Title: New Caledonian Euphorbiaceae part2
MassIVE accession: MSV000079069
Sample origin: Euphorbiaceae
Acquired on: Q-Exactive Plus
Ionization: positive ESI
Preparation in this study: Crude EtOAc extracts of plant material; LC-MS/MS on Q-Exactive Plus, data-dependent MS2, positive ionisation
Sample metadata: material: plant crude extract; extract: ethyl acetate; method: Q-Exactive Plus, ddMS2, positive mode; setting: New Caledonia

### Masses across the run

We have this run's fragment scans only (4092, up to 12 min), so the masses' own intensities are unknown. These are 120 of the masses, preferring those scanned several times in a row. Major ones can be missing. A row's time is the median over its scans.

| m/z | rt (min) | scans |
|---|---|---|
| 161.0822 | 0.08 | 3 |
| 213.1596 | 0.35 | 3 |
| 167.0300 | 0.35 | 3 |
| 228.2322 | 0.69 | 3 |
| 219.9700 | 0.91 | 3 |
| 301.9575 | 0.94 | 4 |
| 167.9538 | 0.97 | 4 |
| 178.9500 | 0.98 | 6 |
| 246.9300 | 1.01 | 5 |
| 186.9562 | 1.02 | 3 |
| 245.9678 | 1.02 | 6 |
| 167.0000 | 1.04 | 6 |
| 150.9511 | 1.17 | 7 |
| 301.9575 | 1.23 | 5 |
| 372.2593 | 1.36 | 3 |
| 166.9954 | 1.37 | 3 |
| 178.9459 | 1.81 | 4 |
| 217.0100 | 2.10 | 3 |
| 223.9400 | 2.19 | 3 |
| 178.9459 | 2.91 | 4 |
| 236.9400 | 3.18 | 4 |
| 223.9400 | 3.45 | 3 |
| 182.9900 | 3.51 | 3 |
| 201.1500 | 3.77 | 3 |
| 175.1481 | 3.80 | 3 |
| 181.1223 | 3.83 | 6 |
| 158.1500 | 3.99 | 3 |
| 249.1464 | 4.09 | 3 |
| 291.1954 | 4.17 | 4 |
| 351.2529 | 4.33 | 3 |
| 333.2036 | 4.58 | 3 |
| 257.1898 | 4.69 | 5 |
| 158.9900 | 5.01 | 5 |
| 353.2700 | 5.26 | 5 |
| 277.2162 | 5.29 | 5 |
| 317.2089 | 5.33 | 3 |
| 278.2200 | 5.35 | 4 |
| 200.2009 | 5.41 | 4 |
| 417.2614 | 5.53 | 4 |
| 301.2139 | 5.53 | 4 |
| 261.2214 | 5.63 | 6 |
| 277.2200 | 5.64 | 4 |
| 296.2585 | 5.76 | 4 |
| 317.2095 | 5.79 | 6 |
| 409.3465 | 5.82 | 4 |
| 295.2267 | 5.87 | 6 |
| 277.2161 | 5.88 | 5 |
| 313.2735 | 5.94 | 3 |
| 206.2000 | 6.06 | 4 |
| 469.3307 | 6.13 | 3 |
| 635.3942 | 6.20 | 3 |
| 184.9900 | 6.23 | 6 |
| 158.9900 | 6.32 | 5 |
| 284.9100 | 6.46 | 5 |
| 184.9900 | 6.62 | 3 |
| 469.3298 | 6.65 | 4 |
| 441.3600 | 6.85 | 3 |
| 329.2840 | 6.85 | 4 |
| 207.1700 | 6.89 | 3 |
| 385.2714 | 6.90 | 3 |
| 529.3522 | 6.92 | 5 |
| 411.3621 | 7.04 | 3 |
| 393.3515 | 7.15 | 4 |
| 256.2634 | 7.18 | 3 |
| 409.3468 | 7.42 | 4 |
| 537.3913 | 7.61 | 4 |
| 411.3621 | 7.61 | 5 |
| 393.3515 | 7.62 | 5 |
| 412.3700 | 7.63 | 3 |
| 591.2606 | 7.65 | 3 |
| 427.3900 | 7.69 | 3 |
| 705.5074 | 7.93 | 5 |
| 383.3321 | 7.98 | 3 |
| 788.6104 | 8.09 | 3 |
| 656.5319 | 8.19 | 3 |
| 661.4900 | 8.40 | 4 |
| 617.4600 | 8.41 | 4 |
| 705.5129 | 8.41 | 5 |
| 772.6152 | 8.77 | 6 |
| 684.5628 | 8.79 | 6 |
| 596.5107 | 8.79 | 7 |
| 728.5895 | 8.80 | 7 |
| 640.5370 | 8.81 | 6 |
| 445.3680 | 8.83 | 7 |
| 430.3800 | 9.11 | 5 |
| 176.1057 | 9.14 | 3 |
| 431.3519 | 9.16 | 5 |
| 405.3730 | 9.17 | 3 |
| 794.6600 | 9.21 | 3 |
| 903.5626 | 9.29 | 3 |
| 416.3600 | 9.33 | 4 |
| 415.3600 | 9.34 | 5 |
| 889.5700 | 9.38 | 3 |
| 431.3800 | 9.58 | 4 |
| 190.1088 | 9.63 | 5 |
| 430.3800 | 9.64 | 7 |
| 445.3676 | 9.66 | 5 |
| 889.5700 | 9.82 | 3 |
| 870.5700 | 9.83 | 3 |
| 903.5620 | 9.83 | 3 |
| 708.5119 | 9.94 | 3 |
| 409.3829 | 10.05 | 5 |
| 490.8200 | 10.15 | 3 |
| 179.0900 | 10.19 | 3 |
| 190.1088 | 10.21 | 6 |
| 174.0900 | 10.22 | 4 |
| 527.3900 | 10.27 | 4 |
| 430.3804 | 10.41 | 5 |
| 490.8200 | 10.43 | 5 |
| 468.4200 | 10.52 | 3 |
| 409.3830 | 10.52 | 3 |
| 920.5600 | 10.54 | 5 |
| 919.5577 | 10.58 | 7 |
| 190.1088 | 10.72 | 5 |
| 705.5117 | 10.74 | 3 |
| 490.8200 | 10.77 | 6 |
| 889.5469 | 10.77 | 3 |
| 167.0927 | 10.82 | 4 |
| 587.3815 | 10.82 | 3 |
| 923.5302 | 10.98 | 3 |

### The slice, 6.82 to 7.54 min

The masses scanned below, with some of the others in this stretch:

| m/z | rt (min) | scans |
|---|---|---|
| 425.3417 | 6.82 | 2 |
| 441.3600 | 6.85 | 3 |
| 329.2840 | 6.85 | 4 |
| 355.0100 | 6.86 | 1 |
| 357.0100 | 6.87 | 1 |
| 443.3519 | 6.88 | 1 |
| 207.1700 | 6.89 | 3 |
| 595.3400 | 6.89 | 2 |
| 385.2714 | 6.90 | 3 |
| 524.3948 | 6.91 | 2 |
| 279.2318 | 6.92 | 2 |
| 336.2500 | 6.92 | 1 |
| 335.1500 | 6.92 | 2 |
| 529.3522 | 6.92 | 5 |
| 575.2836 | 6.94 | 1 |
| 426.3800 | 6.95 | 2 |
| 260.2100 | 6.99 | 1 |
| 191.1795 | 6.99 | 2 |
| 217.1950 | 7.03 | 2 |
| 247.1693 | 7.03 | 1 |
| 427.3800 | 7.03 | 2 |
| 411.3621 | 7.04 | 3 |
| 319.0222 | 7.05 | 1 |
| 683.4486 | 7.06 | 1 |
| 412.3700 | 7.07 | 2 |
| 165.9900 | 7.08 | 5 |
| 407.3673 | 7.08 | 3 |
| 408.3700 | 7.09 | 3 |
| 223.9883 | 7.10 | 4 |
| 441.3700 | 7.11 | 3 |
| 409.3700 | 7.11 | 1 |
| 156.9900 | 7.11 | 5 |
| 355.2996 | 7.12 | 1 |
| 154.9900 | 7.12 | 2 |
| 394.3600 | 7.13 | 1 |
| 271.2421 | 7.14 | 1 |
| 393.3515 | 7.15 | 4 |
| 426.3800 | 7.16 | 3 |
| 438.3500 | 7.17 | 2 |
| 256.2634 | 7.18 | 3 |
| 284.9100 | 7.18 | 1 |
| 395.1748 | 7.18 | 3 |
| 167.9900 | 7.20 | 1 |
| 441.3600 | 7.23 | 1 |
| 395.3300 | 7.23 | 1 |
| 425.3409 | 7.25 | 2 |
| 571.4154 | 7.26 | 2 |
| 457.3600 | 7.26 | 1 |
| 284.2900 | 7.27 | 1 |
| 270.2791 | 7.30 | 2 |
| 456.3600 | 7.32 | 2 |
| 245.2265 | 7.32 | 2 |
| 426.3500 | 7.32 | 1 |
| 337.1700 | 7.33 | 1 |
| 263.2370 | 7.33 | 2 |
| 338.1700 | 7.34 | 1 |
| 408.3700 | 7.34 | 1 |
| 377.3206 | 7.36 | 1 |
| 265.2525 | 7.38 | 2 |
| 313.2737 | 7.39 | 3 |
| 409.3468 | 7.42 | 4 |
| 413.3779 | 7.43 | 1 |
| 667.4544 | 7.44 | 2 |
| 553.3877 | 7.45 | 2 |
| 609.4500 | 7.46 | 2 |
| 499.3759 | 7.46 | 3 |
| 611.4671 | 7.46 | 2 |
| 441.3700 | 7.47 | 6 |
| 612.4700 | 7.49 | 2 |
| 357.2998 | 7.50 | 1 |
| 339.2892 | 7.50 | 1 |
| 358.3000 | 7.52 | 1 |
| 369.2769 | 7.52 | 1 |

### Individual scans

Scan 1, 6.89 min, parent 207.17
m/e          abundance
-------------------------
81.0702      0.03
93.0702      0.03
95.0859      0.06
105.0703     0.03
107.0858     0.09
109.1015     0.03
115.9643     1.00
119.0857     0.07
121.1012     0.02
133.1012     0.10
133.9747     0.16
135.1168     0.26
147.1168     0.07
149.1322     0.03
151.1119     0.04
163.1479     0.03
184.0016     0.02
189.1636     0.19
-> No formula scored well. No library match.

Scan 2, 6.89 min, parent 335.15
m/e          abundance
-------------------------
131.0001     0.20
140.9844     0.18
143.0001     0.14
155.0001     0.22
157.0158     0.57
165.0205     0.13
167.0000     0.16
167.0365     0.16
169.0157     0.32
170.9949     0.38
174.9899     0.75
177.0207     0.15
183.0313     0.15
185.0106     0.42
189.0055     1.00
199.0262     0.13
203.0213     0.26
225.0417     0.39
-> Likely nickel adduct ion: NiC16H27N3O+. Confidence 0.84.

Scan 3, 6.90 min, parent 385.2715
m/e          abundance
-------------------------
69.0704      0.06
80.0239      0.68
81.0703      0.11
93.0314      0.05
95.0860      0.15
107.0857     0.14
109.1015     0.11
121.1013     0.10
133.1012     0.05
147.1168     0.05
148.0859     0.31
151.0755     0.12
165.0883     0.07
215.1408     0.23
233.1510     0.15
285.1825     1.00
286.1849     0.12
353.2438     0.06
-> By mass alone: 151.0755 C9H11O2+, 109.1015 C8H13+, 107.0857 C8H11+, 95.0860 C7H11+, 81.0703 C6H9+, 69.0704 C5H9+. No formula scored well. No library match.

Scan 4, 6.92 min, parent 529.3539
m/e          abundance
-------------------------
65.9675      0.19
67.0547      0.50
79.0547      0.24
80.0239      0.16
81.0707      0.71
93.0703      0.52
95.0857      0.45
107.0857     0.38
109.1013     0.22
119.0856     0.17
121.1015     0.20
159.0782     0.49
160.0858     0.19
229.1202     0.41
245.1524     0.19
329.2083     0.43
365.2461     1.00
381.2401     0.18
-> By mass alone: 119.0856 C9H11+, 109.1013 C8H13+, 107.0857 C8H11+, 95.0857 C7H11+, 93.0703 C7H9+, 80.0239 C3H2N3+, 79.0547 C6H7+, 67.0547 C5H7+. No formula scored well. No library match.

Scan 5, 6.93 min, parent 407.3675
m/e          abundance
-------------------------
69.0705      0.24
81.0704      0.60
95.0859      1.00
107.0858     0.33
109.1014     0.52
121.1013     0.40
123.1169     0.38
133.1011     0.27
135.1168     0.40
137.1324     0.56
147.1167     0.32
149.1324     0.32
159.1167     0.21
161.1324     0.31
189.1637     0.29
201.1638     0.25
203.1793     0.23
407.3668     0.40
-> By mass alone: 161.1324 C12H17+, 159.1167 C12H15+, 149.1324 C11H17+, 147.1167 C11H15+, 137.1324 C10H17+, 123.1169 C9H15+, 109.1014 C8H13+, 107.0858 C8H11+, 95.0859 C7H11+, 81.0704 C6H9+, 69.0705 C5H9+. No formula scored well. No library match.

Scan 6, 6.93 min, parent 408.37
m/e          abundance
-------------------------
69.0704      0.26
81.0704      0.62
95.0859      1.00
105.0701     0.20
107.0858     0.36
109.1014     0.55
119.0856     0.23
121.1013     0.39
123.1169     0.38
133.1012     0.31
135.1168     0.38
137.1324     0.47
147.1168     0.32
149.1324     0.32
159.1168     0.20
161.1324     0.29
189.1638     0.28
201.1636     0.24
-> Ion formula C30H47+; adduct and structure open. The selected precursor is its M+1 isotope peak. Confidence 0.95.

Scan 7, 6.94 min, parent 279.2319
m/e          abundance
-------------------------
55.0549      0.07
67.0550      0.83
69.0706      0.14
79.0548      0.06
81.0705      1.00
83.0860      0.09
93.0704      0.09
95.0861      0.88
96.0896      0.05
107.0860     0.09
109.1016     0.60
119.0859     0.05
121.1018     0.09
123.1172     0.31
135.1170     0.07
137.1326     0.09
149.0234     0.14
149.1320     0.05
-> By mass alone: 137.1326 C10H17+, 123.1172 C9H15+, 109.1016 C8H13+, 107.0860 C8H11+, 95.0861 C7H11+, 93.0704 C7H9+, 83.0860 C6H11+, 81.0705 C6H9+, 79.0548 C6H7+. No formula scored well. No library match.

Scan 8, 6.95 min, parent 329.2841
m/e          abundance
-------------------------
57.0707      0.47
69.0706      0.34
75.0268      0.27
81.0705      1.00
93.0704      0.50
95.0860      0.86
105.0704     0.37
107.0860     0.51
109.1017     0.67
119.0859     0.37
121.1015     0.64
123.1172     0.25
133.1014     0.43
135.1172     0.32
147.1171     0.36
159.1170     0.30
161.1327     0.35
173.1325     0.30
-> By mass alone: 173.1325 C13H17+, 161.1327 C12H17+, 159.1170 C12H15+, 147.1171 C11H15+, 123.1172 C9H15+, 119.0859 C9H11+, 109.1017 C8H13+, 107.0860 C8H11+, 105.0704 C8H9+, 95.0860 C7H11+, 93.0704 C7H9+, 81.0705 C6H9+. No formula scored well. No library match.

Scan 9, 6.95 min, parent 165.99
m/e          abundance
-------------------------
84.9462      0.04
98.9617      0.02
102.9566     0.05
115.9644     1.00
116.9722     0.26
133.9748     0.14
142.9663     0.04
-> Reads as inorganic or metal-containing ion. Confidence 0.80.

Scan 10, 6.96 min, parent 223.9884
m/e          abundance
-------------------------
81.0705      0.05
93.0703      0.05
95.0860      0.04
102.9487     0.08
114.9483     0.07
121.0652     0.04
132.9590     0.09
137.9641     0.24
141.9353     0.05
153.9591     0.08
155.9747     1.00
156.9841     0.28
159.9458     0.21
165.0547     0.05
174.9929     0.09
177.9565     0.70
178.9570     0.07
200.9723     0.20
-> Reads as inorganic or metal-containing ion. Confidence 0.80.

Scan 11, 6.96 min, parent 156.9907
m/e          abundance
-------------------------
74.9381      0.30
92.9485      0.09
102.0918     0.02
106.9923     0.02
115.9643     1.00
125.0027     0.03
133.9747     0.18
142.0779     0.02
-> Reads as inorganic or metal-containing ion. Confidence 0.80.

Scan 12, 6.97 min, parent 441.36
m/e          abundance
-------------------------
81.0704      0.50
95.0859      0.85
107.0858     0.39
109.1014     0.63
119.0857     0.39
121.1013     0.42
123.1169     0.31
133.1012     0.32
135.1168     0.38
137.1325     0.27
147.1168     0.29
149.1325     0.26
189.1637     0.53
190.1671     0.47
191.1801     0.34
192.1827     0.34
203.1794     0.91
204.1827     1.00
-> By mass alone: 149.1325 C11H17+, 147.1168 C11H15+, 137.1325 C10H17+, 123.1169 C9H15+, 119.0857 C9H11+, 109.1014 C8H13+, 107.0858 C8H11+, 95.0859 C7H11+, 81.0704 C6H9+. No formula scored well. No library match.

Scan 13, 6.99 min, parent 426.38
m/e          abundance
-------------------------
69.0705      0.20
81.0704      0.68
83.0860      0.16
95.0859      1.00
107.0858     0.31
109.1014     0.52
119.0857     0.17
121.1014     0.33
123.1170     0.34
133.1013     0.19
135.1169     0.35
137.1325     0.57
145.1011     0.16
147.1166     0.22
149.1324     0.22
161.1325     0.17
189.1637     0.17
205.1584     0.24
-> By mass alone: 161.1325 C12H17+, 149.1324 C11H17+, 147.1166 C11H15+, 145.1011 C11H13+, 137.1325 C10H17+, 123.1170 C9H15+, 119.0857 C9H11+, 109.1014 C8H13+, 107.0858 C8H11+, 95.0859 C7H11+, 83.0860 C6H11+, 81.0704 C6H9+, 69.0705 C5H9+. No formula scored well. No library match.

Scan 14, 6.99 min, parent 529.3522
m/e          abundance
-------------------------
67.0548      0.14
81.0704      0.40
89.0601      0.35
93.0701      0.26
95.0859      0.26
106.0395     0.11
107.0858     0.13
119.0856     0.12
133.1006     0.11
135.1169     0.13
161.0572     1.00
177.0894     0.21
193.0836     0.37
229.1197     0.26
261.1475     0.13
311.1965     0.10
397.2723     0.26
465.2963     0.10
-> By mass alone: 119.0856 C9H11+, 107.0858 C8H11+, 95.0859 C7H11+, 93.0701 C7H9+, 89.0601 C4H9O2+, 81.0704 C6H9+, 67.0548 C5H7+. Often a marker: 89.0601 (polyethylene glycol unit); isomers are possible. No formula scored well. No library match.

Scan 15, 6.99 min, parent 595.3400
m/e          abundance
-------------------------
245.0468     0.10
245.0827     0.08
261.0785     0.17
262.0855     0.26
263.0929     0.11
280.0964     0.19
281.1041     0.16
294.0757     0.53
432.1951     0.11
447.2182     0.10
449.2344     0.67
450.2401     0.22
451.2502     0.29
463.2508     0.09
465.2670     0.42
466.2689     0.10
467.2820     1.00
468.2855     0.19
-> Ion formula probably C32H49O10+. The selected precursor is its M+2 isotope peak.

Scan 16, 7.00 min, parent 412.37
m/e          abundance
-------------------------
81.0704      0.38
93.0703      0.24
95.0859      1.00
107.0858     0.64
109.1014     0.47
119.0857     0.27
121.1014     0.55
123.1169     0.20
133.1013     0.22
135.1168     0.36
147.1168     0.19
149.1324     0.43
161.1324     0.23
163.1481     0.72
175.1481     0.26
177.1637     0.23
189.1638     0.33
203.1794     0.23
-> By mass alone: 163.1481 C12H19+, 161.1324 C12H17+, 149.1324 C11H17+, 147.1168 C11H15+, 123.1169 C9H15+, 119.0857 C9H11+, 109.1014 C8H13+, 107.0858 C8H11+, 95.0859 C7H11+, 93.0703 C7H9+, 81.0704 C6H9+. No formula scored well. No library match.

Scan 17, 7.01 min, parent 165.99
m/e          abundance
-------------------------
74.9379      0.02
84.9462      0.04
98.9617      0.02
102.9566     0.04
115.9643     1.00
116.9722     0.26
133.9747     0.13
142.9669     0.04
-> Reads as inorganic or metal-containing ion. Confidence 0.80.

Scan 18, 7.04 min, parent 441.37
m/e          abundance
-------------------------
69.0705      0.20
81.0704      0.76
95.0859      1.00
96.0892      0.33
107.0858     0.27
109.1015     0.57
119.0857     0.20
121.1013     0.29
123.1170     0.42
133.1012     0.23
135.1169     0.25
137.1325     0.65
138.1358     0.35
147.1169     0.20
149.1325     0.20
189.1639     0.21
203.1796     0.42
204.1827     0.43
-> By mass alone: 149.1325 C11H17+, 147.1169 C11H15+, 137.1325 C10H17+, 123.1170 C9H15+, 119.0857 C9H11+, 109.1015 C8H13+, 107.0858 C8H11+, 95.0859 C7H11+, 81.0704 C6H9+, 69.0705 C5H9+. No formula scored well. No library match.

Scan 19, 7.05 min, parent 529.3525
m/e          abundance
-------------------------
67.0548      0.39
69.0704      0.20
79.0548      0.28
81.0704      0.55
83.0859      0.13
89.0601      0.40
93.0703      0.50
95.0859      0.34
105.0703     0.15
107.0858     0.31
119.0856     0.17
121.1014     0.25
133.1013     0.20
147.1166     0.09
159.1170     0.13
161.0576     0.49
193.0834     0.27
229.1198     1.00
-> By mass alone: 159.1170 C12H15+, 147.1166 C11H15+, 119.0856 C9H11+, 107.0858 C8H11+, 105.0703 C8H9+, 95.0859 C7H11+, 93.0703 C7H9+, 89.0601 C4H9O2+, 83.0859 C6H11+, 81.0704 C6H9+, 79.0548 C6H7+, 69.0704 C5H9+. Often a marker: 89.0601 (polyethylene glycol unit); isomers are possible. No formula scored well. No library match.

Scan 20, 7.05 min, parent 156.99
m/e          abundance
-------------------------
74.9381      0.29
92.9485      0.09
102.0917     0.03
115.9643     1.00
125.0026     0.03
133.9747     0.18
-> Reads as inorganic or metal-containing ion. Confidence 0.80.

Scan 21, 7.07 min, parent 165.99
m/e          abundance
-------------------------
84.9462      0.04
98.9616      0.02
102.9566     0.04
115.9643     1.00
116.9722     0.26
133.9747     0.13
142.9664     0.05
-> Reads as inorganic or metal-containing ion. Confidence 0.80.

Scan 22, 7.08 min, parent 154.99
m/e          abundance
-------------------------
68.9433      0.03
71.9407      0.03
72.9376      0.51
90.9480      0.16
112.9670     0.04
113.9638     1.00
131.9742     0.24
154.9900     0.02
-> Reads as inorganic or metal-containing ion. Confidence 0.80.

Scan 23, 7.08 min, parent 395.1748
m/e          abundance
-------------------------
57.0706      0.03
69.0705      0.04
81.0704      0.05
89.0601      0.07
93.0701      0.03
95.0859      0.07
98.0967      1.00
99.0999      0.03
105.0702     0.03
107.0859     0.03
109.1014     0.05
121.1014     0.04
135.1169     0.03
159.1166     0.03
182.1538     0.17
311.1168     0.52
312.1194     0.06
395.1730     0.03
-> By mass alone: 98.0967 C6H12N+, 95.0859 C7H11+, 89.0601 C4H9O2+, 81.0704 C6H9+. No formula scored well. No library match.

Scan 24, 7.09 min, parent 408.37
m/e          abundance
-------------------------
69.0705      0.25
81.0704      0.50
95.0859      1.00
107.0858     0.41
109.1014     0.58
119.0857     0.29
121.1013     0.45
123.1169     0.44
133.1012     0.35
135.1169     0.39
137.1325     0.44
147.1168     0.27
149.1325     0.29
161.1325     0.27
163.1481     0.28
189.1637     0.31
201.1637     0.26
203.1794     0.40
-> Ion formula probably C30H47+. The selected precursor is its M+1 isotope peak. Confidence 0.87.

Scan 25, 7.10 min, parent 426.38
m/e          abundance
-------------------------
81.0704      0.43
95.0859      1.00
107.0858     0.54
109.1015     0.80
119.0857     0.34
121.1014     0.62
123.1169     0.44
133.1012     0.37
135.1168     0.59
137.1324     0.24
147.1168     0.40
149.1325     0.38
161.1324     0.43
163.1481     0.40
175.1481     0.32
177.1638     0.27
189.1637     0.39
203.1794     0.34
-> By mass alone: 163.1481 C12H19+, 161.1324 C12H17+, 149.1325 C11H17+, 147.1168 C11H15+, 137.1324 C10H17+, 123.1169 C9H15+, 119.0857 C9H11+, 109.1015 C8H13+, 107.0858 C8H11+, 95.0859 C7H11+, 81.0704 C6H9+. No formula scored well. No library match.

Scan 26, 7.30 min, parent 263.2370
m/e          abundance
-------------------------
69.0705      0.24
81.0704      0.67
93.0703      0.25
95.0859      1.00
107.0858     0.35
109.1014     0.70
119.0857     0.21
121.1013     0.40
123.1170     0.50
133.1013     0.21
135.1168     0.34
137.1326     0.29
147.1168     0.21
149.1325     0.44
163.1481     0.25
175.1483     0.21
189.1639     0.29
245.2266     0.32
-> C18H32O2, seen as [M+H-H2O]+: FA 18:2.
Peak formulas, by exact mass:
- 81.0704 C6H9+
- 93.0703 C7H9+
- 95.0859 C7H11+
- 107.0858 C8H11+
- 109.1014 C8H13+
- 119.0857 C9H11+
- 123.1170 C9H15+
- 137.1326 C10H17+
- 147.1168 C11H15+
- 149.1325 C11H17+
- 163.1481 C12H19+
- 175.1483 C13H19+
- 189.1639 C14H21+
- 245.2266 C18H29+

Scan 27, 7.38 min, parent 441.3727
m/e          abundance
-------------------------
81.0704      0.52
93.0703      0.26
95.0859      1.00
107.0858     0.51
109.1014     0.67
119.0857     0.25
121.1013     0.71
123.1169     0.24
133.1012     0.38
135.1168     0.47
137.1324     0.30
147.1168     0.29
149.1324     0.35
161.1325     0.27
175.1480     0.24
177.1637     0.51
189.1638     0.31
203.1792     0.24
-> Neutral formula C30H48O2 ([M+H]+); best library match 22-Hydoxy-2-hopen-1-one, SMILES CC(C)(O)C1CCC2(C)C1CCC1(C)C2CCC2C3(C)C(=O)C=CC(C)(C)C3CCC21C.
Peak formulas, by exact mass:
- 81.0704 C6H9+
- 93.0703 C7H9+
- 95.0859 C7H11+
- 107.0858 C8H11+
- 109.1014 C8H13+
- 119.0857 C9H11+
- 123.1169 C9H15+
- 137.1324 C10H17+
- 147.1168 C11H15+
- 149.1324 C11H17+
- 161.1325 C12H17+
- 175.1480 C13H19+
- 177.1637 C13H21+
- 189.1638 C14H21+
- 203.1792 C15H23+

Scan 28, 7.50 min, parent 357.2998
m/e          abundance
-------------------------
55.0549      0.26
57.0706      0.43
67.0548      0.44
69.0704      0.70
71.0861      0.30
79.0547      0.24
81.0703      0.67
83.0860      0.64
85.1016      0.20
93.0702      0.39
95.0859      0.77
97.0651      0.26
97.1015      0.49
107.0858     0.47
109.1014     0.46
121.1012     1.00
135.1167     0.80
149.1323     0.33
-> MG 18:1, C21H40O4, [M+H]+ (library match).
Peak formulas, by exact mass:
- 55.0549 C4H7+
- 57.0706 C4H9+
- 67.0548 C5H7+
- 69.0704 C5H9+
- 71.0861 C5H11+
- 79.0547 C6H7+
- 81.0703 C6H9+
- 83.0860 C6H11+
- 85.1016 C6H13+
- 93.0702 C7H9+
- 95.0859 C7H11+
- 97.0651 C6H9O+
- 97.1015 C7H13+
- 107.0858 C8H11+
- 109.1014 C8H13+
- 149.1323 C11H17+

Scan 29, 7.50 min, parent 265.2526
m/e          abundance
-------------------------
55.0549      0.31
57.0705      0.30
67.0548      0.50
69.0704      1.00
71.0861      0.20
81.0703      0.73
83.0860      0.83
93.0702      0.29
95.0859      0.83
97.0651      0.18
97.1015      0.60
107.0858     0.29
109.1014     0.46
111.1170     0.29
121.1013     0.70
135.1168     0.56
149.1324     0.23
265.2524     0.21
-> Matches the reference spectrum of FA 18:1: C18H34O2, ion [M+H-H2O]+.
Peak formulas, by exact mass:
- 55.0549 C4H7+
- 57.0705 C4H9+
- 67.0548 C5H7+
- 69.0704 C5H9+
- 71.0861 C5H11+
- 81.0703 C6H9+
- 83.0860 C6H11+
- 93.0702 C7H9+
- 95.0859 C7H11+
- 97.0651 C6H9O+
- 97.1015 C7H13+
- 107.0858 C8H11+
- 109.1014 C8H13+
- 111.1170 C8H15+
- 149.1324 C11H17+
- 265.2524 C18H33O+ (precursor)

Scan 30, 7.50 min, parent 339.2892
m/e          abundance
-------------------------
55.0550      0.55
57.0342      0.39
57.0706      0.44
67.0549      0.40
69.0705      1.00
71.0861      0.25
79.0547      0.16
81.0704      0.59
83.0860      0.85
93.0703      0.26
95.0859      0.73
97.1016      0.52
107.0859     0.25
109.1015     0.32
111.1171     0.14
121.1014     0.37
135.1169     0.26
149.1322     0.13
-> Comes out with scan 28, and the two masses fit one molecule, C21H40O4, as [M+H]+ there and [M+H-H2O]+ here. [M+H-H2O]+ of MG 18:1, C21H40O4; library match, given at the level the spectrum supports.
Peak formulas, by exact mass:
- 55.0550 C4H7+
- 57.0342 C3H5O+
- 57.0706 C4H9+
- 67.0549 C5H7+
- 69.0705 C5H9+
- 71.0861 C5H11+
- 79.0547 C6H7+
- 81.0704 C6H9+
- 83.0860 C6H11+
- 93.0703 C7H9+
- 95.0859 C7H11+
- 97.1016 C7H13+
- 107.0859 C8H11+
- 109.1015 C8H13+
- 111.1171 C8H15+
- 149.1322 C11H17+

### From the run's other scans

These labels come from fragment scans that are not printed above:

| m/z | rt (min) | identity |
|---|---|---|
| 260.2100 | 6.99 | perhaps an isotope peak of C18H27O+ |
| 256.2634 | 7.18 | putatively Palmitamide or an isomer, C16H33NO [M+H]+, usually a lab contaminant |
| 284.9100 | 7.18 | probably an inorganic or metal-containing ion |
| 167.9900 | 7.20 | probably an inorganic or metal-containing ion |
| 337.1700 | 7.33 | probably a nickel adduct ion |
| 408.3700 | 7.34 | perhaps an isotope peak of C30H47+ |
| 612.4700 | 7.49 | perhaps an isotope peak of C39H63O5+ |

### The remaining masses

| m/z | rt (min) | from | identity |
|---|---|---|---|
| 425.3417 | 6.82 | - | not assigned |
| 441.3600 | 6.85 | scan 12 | not assigned |
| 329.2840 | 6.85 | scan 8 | not assigned |
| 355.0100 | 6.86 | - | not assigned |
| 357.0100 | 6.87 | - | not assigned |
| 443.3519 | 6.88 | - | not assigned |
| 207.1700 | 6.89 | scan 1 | not assigned |
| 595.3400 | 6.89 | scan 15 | perhaps an isotope peak of C32H49O10+ |
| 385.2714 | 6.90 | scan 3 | not assigned |
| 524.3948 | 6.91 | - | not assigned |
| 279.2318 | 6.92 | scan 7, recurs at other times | not assigned (perhaps background, or a peak's tail) |
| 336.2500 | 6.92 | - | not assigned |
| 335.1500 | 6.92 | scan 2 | probably a nickel adduct ion |
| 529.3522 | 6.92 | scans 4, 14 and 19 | not assigned |
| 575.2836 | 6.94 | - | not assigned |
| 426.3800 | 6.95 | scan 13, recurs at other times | not assigned (perhaps background, or a peak's tail) |
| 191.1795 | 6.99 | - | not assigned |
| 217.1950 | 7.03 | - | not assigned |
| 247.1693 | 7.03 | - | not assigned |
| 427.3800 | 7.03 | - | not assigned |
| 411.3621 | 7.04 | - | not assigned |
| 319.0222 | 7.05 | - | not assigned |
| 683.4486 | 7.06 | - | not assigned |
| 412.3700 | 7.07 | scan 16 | not assigned |
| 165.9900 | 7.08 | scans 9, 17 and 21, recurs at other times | probably an inorganic or metal-containing ion (perhaps background, or a peak's tail) |
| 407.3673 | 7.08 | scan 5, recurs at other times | not assigned (perhaps background, or a peak's tail) |
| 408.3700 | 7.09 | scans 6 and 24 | perhaps an isotope peak of C30H47+ |
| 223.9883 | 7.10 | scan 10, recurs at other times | probably an inorganic or metal-containing ion (perhaps background, or a peak's tail) |
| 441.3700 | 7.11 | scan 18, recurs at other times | not assigned (perhaps background, or a peak's tail) |
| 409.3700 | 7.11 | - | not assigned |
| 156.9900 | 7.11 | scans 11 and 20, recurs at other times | probably an inorganic or metal-containing ion (perhaps background, or a peak's tail) |
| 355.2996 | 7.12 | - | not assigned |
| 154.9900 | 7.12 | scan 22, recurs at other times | probably an inorganic or metal-containing ion (perhaps background, or a peak's tail) |
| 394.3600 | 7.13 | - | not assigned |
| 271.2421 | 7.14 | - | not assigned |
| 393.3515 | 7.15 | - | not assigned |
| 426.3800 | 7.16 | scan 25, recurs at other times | not assigned (perhaps background, or a peak's tail) |
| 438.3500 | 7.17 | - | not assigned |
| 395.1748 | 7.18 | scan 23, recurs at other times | not assigned (perhaps background, or a peak's tail) |
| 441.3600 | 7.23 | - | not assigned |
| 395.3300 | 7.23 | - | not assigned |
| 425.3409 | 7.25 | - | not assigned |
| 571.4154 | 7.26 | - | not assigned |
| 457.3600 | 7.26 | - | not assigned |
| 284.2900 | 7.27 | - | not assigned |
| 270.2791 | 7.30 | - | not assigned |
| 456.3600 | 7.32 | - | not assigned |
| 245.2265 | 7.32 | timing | probably [M+H-2H2O]+ of the molecule that gives 263.2370 (putatively FA 18:2) |
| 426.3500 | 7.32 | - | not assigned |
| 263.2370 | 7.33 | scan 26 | putatively FA 18:2, C18H32O2 [M+H-H2O]+ |
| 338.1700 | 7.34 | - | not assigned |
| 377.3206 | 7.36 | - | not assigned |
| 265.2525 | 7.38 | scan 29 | putatively FA 18:1, C18H34O2 [M+H-H2O]+ |
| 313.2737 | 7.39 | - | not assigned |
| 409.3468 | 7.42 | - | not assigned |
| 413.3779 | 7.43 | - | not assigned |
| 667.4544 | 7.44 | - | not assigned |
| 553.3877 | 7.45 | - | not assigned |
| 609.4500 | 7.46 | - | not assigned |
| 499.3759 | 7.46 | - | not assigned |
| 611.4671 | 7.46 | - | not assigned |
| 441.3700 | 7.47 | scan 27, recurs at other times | putatively 22-Hydoxy-2-hopen-1-one, C30H48O2 [M+H]+ (perhaps background, or a peak's tail) |
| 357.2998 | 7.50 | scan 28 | putatively MG 18:1, C21H40O4 [M+H]+ |
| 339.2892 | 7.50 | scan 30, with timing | probably [M+H-H2O]+ of the molecule that gives 357.2998 (putatively MG 18:1) |
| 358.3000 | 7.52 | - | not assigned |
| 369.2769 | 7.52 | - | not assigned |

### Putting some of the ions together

- At 7.33 min, 2 masses probably come from one molecule, putatively FA 18:2 (C18H32O2): 263.2370 [M+H-H2O]+ and 245.2265 [M+H-2H2O]+.
- At 7.50 min, 2 masses probably come from one molecule, putatively MG 18:1 (C21H40O4): 357.2998 [M+H]+ and 339.2892 [M+H-H2O]+.